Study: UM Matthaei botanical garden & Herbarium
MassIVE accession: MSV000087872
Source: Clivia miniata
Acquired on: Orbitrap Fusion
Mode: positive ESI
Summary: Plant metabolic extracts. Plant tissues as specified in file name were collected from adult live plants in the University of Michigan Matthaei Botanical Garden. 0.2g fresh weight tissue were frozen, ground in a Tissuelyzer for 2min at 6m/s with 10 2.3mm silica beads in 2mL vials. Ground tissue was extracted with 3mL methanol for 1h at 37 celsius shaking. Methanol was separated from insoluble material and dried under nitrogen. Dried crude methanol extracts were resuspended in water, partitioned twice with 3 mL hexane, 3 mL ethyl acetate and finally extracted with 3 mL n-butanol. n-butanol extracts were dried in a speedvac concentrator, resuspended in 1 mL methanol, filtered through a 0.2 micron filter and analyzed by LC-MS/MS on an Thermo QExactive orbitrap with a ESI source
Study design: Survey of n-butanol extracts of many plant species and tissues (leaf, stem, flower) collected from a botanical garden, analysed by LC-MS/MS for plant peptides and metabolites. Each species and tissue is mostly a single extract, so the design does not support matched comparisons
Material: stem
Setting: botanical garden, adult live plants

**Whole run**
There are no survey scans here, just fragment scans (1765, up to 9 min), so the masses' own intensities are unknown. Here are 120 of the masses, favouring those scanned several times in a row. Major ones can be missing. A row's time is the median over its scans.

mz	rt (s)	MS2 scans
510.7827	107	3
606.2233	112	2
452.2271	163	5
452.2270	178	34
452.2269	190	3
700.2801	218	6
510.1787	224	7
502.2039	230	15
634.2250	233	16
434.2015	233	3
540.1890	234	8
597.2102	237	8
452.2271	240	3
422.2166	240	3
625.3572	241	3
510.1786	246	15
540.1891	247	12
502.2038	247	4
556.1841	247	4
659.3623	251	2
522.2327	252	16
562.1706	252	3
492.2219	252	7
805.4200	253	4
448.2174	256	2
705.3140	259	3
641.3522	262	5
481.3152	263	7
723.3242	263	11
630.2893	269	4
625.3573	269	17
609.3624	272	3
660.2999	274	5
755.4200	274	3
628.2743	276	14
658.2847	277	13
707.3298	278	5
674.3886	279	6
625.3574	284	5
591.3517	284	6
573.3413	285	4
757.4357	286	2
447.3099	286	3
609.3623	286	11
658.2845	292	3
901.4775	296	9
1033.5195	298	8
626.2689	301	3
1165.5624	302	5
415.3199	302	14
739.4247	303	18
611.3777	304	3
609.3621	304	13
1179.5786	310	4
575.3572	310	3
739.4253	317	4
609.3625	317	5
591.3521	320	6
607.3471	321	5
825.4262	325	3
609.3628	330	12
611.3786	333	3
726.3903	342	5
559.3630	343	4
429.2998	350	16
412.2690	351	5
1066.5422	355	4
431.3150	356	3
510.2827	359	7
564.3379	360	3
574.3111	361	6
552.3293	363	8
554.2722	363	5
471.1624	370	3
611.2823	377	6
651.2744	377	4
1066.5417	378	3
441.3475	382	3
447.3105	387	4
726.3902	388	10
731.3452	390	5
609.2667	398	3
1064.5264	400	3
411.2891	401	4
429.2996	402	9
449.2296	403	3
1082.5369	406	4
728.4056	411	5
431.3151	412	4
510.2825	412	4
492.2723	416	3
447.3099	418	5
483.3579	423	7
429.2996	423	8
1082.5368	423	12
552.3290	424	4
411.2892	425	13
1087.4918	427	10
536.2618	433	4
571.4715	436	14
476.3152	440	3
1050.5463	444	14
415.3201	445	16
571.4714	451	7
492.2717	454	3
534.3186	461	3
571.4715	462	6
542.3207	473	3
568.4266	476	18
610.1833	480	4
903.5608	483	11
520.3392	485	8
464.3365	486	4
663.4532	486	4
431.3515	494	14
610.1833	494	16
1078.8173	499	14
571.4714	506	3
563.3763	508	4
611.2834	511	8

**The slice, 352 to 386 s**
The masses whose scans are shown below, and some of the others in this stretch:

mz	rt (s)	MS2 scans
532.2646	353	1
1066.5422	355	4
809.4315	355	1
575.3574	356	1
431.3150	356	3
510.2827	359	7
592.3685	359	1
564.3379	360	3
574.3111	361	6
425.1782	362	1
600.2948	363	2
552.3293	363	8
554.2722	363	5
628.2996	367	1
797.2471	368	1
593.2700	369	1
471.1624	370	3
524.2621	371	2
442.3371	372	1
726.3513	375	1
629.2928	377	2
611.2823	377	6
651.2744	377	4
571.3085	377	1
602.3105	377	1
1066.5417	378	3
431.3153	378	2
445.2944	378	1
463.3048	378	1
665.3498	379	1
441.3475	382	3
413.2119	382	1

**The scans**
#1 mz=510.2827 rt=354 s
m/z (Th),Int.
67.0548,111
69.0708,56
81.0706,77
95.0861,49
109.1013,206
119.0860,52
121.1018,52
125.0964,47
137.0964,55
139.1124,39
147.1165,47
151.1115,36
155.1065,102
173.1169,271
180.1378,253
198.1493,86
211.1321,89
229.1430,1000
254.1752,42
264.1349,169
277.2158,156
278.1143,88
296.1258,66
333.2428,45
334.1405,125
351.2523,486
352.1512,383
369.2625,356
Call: A weak lead: LPE 18:2;O2, C23H44NO9P, [M+H]+. Another ion of the same compound would help confirm this. Confidence 0.71.
Assigned peaks:
- 67.0548 C5H7+
- 69.0708 C5H9+
- 81.0706 C6H9+
- 95.0861 C7H11+
- 109.1013 C8H13+
- 119.0860 C9H11+
- 121.1018 C9H13+
- 125.0964 C8H13O+
- 137.0964 C9H13O+
- 147.1165 C11H15+
- 155.1065 C9H15O2+
- 173.1169 C9H17O3+
- 180.1378 C11H18NO+
- 198.1493 C11H20NO2+
- 211.1321 C12H19O3+
- 229.1430 C12H21O4+
- 254.1752 C14H24NO3+
- 264.1349 C11H23NO4P+
- 277.2158 C18H29O2+
- 278.1143 C11H21NO5P+
- 296.1258 C11H23NO6P+
- 333.2428 C21H33O3+
- 334.1405 C14H25NO6P+
- 351.2523 C21H35O4+
- 352.1512 C14H27NO7P+
- 369.2625 C21H37O5+

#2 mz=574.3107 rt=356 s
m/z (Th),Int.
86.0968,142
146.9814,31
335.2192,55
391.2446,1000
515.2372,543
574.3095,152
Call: A weak lead: LPC 18:2;O2, C26H50NO9P, [M+Na]+. Confidence 0.66.
Assigned peaks:
- 86.0968 C5H12N+
- 335.2192 C18H32NaO4+
- 391.2446 C21H36NaO5+
- 515.2372 C23H41NaO9P+
- 574.3095 C26H50NNaO9P+ precursor

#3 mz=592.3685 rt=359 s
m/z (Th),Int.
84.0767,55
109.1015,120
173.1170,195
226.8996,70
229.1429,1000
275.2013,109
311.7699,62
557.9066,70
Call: Ranked ion formulas (unconfirmed): C29H54NO11+ 0.64. Under C29H54NO11+: fragments: 275.2013 C18H27O2+, 229.1429 C12H21O4+, 173.1170 C9H17O3+, 109.1015 C8H13+. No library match.

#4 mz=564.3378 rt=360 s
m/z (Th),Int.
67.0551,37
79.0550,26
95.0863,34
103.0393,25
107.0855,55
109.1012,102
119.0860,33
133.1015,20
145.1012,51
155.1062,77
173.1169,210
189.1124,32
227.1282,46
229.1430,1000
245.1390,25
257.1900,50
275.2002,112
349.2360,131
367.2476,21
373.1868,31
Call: Ion C27H50NO11+, likely [M+NH4]+ of C27H46O11; structure open. A better scan would help confirm this. Confidence 0.89.
Assigned peaks:
- 107.0855 C8H11+
- 109.1012 C8H13+
- 145.1012 C11H13+
- 155.1062 C9H15O2+
- 173.1169 C9H17O3+
- 227.1282 C12H19O4+
- 229.1430 C12H21O4+
- 257.1900 C18H25O+
- 275.2002 C18H27O2+

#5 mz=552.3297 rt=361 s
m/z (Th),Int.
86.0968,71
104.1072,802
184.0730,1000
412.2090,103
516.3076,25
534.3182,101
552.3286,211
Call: Elutes with scan 2, and together they fit one molecule, C26H50NO9P, as [M+Na]+ there and [M+H]+ here. A weak lead: LPC 18:2;O2, C26H50NO9P, [M+H]+. Confidence 0.91.
Assigned peaks:
- 86.0968 C5H12N+
- 104.1072 C5H14NO+
- 184.0730 C5H15NO4P+
- 412.2090 C17H35NO8P+
- 534.3182 C26H49NO8P+
- 552.3286 C26H51NO9P+ precursor

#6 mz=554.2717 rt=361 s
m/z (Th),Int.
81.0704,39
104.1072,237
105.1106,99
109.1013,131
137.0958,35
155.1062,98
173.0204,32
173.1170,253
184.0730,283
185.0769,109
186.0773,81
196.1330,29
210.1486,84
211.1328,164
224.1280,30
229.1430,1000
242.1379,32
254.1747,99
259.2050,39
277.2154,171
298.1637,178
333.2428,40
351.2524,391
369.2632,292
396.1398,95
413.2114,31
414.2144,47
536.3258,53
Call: Fragments with one fitting formula: 109.1013 C8H13+, 104.1072 C5H14NO+. Possible markers: 104.1072 (choline). Formula: undetermined. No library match.

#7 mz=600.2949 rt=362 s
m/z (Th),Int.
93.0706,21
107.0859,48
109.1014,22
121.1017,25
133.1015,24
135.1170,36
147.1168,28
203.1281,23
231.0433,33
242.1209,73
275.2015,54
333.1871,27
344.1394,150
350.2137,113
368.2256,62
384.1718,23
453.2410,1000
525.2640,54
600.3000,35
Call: Ion C28H46N3O9S+, likely [M+H]+ of C28H45N3O9S; structure open. Another ion of the same compound would help confirm this. Confidence 0.73.
Assigned peaks:
- 107.0859 C8H11+
- 242.1209 C12H20NO2S+
- 275.2015 C18H27O2+
- 344.1394 C12H26NO8S+
- 350.2137 C20H32NO2S+
- 368.2256 C20H34NO3S+
- 525.2640 C26H41N2O7S+
- 600.3000 C28H46N3O9S+ precursor

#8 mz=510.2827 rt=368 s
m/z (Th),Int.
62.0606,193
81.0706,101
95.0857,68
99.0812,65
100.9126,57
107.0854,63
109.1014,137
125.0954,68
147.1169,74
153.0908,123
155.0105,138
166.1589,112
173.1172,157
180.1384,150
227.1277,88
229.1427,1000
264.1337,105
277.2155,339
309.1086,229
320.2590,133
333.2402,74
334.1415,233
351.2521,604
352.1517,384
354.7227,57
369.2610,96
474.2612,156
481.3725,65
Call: Neutral losses: 2 H2O to 474.2612. Fragments with one fitting formula: 166.1589 C11H20N+, 147.1169 C11H15+, 109.1014 C8H13+, 107.0854 C8H11+, 99.0812 C6H11O+, 95.0857 C7H11+, 81.0706 C6H9+, 62.0606 C2H8NO+. Ranked ion formulas (unconfirmed): C28H41NNaO6+ 0.13. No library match.

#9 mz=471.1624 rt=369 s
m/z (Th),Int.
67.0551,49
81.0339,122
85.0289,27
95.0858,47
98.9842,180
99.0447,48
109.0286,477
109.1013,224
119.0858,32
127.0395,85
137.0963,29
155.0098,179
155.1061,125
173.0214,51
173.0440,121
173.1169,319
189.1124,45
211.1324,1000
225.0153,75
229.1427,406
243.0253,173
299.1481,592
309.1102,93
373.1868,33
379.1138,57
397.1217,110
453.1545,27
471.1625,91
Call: Tentative composition C25H27O9+. A better scan would help confirm this. Confidence 0.51.
Assigned peaks:
- 67.0551 C5H7+
- 81.0339 C5H5O+
- 95.0858 C7H11+
- 99.0447 C5H7O2+
- 109.0286 C6H5O2+
- 109.1013 C8H13+
- 127.0395 C6H7O3+
- 155.1061 C9H15O2+
- 173.0440 C7H9O5+
- 173.1169 C9H17O3+
- 189.1124 C9H17O4+
- 211.1324 C12H19O3+
- 471.1625 C25H27O9+ precursor

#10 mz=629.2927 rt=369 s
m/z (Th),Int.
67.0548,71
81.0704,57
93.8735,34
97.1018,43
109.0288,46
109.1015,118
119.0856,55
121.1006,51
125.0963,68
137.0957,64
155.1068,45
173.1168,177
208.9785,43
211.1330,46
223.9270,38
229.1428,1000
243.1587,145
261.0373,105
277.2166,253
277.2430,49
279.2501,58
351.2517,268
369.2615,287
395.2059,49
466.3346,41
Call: Tentative composition C27H50O14P+. Another ion of the same compound would help confirm this. Confidence 0.87.
Assigned peaks:
- 67.0548 C5H7+
- 81.0704 C6H9+
- 97.1018 C7H13+
- 109.0288 C6H5O2+
- 109.1015 C8H13+
- 119.0856 C9H11+
- 121.1006 C9H13+
- 125.0963 C8H13O+
- 137.0957 C9H13O+
- 155.1068 C9H15O2+
- 173.1168 C9H17O3+
- 211.1330 C12H19O3+
- 229.1428 C12H21O4+
- 243.1587 C13H23O4+
- 261.0373 C6H14O9P+
- 277.2166 C18H29O2+
- 351.2517 C21H35O4+

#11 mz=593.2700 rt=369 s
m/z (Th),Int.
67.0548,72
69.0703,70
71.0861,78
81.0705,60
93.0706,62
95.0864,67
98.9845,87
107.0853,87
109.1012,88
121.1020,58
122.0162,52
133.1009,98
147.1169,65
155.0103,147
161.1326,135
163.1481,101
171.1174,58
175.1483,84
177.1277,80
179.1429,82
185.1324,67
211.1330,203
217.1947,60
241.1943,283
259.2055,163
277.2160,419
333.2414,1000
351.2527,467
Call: Tentative composition C27H46O12P+. Another ion of the same compound would help confirm this. Confidence 0.70.
Assigned peaks:
- 67.0548 C5H7+
- 69.0703 C5H9+
- 71.0861 C5H11+
- 81.0705 C6H9+
- 93.0706 C7H9+
- 95.0864 C7H11+
- 98.9845 H4O4P+
- 107.0853 C8H11+
- 109.1012 C8H13+
- 121.1020 C9H13+
- 133.1009 C10H13+
- 147.1169 C11H15+
- 155.0103 C3H8O5P+
- 161.1326 C12H17+
- 163.1481 C12H19+
- 171.1174 C13H15+
- 175.1483 C13H19+
- 177.1277 C12H17O+
- 179.1429 C12H19O+
- 185.1324 C14H17+
- 211.1330 C12H19O3+
- 217.1947 C16H25+
- 241.1943 C18H25+
- 259.2055 C18H27O+
- 277.2160 C18H29O2+
- 333.2414 C21H33O3+
- 351.2527 C21H35O4+

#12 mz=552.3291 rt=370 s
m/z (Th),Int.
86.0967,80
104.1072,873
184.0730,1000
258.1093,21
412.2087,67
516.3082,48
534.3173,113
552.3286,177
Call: This mass peaks at the same time as that of scan 2, and together they fit one molecule, C26H50NO9P, as [M+Na]+ there and [M+H]+ here. A weak lead: LPC 18:2;O2, C26H50NO9P, [M+H]+. Confidence 0.90.
Assigned peaks:
- 86.0967 C5H12N+
- 104.1072 C5H14NO+
- 184.0730 C5H15NO4P+
- 412.2087 C17H35NO8P+
- 516.3082 C26H47NO7P+
- 534.3173 C26H49NO8P+
- 552.3286 C26H51NO9P+ precursor

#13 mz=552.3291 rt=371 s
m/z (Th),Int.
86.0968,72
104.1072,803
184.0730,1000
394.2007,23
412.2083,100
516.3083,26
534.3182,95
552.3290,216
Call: This mass peaks at the same time as that of scan 2, and the two masses fit one molecule, C26H50NO9P, as [M+Na]+ there and [M+H]+ here. A weak lead: LPC 18:2;O2, C26H50NO9P, [M+H]+. Confidence 0.91.
Assigned peaks:
- 86.0968 C5H12N+
- 104.1072 C5H14NO+
- 184.0730 C5H15NO4P+
- 412.2083 C17H35NO8P+
- 534.3182 C26H49NO8P+
- 552.3290 C26H51NO9P+ precursor

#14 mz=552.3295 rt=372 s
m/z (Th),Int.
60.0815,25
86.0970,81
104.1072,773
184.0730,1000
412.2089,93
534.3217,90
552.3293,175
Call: This mass peaks at the same time as that of scan 2, and together they fit one molecule, C26H50NO9P, as [M+Na]+ there and [M+H]+ here. A weak lead: LPC 18:2;O2, C26H50NO9P, [M+H]+. Confidence 0.91.
Assigned peaks:
- 86.0970 C5H12N+
- 104.1072 C5H14NO+
- 184.0730 C5H15NO4P+
- 412.2089 C17H35NO8P+
- 534.3217 C26H49NO8P+
- 552.3293 C26H51NO9P+ precursor

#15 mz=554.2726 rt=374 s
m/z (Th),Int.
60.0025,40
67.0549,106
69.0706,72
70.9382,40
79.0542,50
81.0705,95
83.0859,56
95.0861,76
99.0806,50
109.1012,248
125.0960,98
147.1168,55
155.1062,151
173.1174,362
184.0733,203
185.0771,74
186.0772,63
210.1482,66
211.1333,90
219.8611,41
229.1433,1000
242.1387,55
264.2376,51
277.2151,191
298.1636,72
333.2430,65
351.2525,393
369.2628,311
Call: Fragments with one fitting formula: 147.1168 C11H15+, 109.1012 C8H13+, 95.0861 C7H11+, 83.0859 C6H11+, 81.0705 C6H9+, 79.0542 C6H7+, 69.0706 C5H9+, 67.0549 C5H7+. Ranked ion formulas (unconfirmed): C29H41NNaO8+ 0.09. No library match.

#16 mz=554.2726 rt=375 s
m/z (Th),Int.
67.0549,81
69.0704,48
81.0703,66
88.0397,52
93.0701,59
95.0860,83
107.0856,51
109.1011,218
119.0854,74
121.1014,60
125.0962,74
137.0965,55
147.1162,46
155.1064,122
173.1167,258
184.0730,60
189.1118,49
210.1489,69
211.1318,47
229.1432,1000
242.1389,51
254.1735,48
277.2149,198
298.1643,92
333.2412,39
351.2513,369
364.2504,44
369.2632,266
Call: Fragments with one fitting formula: 137.0965 C9H13O+, 125.0962 C8H13O+, 121.1014 C9H13+, 119.0854 C9H11+, 109.1011 C8H13+, 107.0856 C8H11+, 95.0860 C7H11+, 93.0701 C7H9+, 88.0397 C3H6NO2+, 81.0703 C6H9+, 67.0549 C5H7+. Ranked ion formulas (unconfirmed): C29H41NNaO8+ 0.20. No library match.

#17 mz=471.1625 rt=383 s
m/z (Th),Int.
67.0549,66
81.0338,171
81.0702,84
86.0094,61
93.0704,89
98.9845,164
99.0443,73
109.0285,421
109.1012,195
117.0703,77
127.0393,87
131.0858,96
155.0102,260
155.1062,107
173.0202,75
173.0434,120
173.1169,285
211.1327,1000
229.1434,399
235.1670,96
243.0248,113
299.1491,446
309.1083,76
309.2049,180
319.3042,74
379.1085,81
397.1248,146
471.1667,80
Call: Fragments with one fitting formula: 131.0858 C10H11+, 127.0393 C6H7O3+, 117.0703 C9H9+, 109.1012 C8H13+, 99.0443 C5H7O2+, 93.0704 C7H9+, 81.0702 C6H9+, 81.0338 C5H5O+, 67.0549 C5H7+. Formula: undetermined. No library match.

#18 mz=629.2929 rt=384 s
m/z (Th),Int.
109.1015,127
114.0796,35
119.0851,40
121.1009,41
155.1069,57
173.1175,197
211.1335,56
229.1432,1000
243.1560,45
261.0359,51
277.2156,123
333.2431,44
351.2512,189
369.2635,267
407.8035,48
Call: Tentative composition C27H50O14P+. Another ion of the same compound would help confirm this. Confidence 0.85.
Assigned peaks:
- 109.1015 C8H13+
- 121.1009 C9H13+
- 155.1069 C9H15O2+
- 173.1175 C9H17O3+
- 211.1335 C12H19O3+
- 229.1432 C12H21O4+
- 261.0359 C6H14O9P+
- 277.2156 C18H29O2+
- 333.2431 C21H33O3+
- 369.2635 C21H37O5+

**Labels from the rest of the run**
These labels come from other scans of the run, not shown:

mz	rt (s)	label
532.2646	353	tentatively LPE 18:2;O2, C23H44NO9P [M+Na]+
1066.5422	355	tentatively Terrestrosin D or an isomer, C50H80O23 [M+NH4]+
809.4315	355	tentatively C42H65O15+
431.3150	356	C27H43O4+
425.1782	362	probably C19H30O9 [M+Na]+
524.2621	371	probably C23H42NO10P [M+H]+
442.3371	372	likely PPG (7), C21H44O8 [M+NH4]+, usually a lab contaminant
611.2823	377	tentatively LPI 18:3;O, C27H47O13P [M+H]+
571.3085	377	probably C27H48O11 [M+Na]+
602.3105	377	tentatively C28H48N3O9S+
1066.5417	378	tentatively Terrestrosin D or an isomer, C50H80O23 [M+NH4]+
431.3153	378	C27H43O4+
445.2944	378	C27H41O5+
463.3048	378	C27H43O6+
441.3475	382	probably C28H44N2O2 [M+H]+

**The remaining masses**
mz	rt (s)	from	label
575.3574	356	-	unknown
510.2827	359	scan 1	tentatively LPE 18:2;O2, C23H44NO9P [M+H]+
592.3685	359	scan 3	unknown
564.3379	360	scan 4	probably C27H46O11 [M+NH4]+
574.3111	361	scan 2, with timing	probably [M+Na]+ of the molecule that gives 552.3293 (tentatively LPC 18:2;O2)
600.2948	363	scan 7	probably C28H45N3O9S [M+H]+
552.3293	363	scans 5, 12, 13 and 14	tentatively LPC 18:2;O2, C26H50NO9P [M+H]+
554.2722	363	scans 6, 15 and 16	unknown
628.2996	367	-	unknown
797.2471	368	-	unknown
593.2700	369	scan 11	tentatively C27H46O12P+
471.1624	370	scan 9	tentatively C25H27O9+
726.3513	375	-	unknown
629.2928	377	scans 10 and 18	tentatively C27H50O14P+
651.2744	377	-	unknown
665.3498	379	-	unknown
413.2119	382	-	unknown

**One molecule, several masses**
- At 363 s, 2 masses probably come from one molecule, tentatively LPC 18:2;O2 (C26H50NO9P): 552.3293 [M+H]+ and 574.3111 [M+Na]+.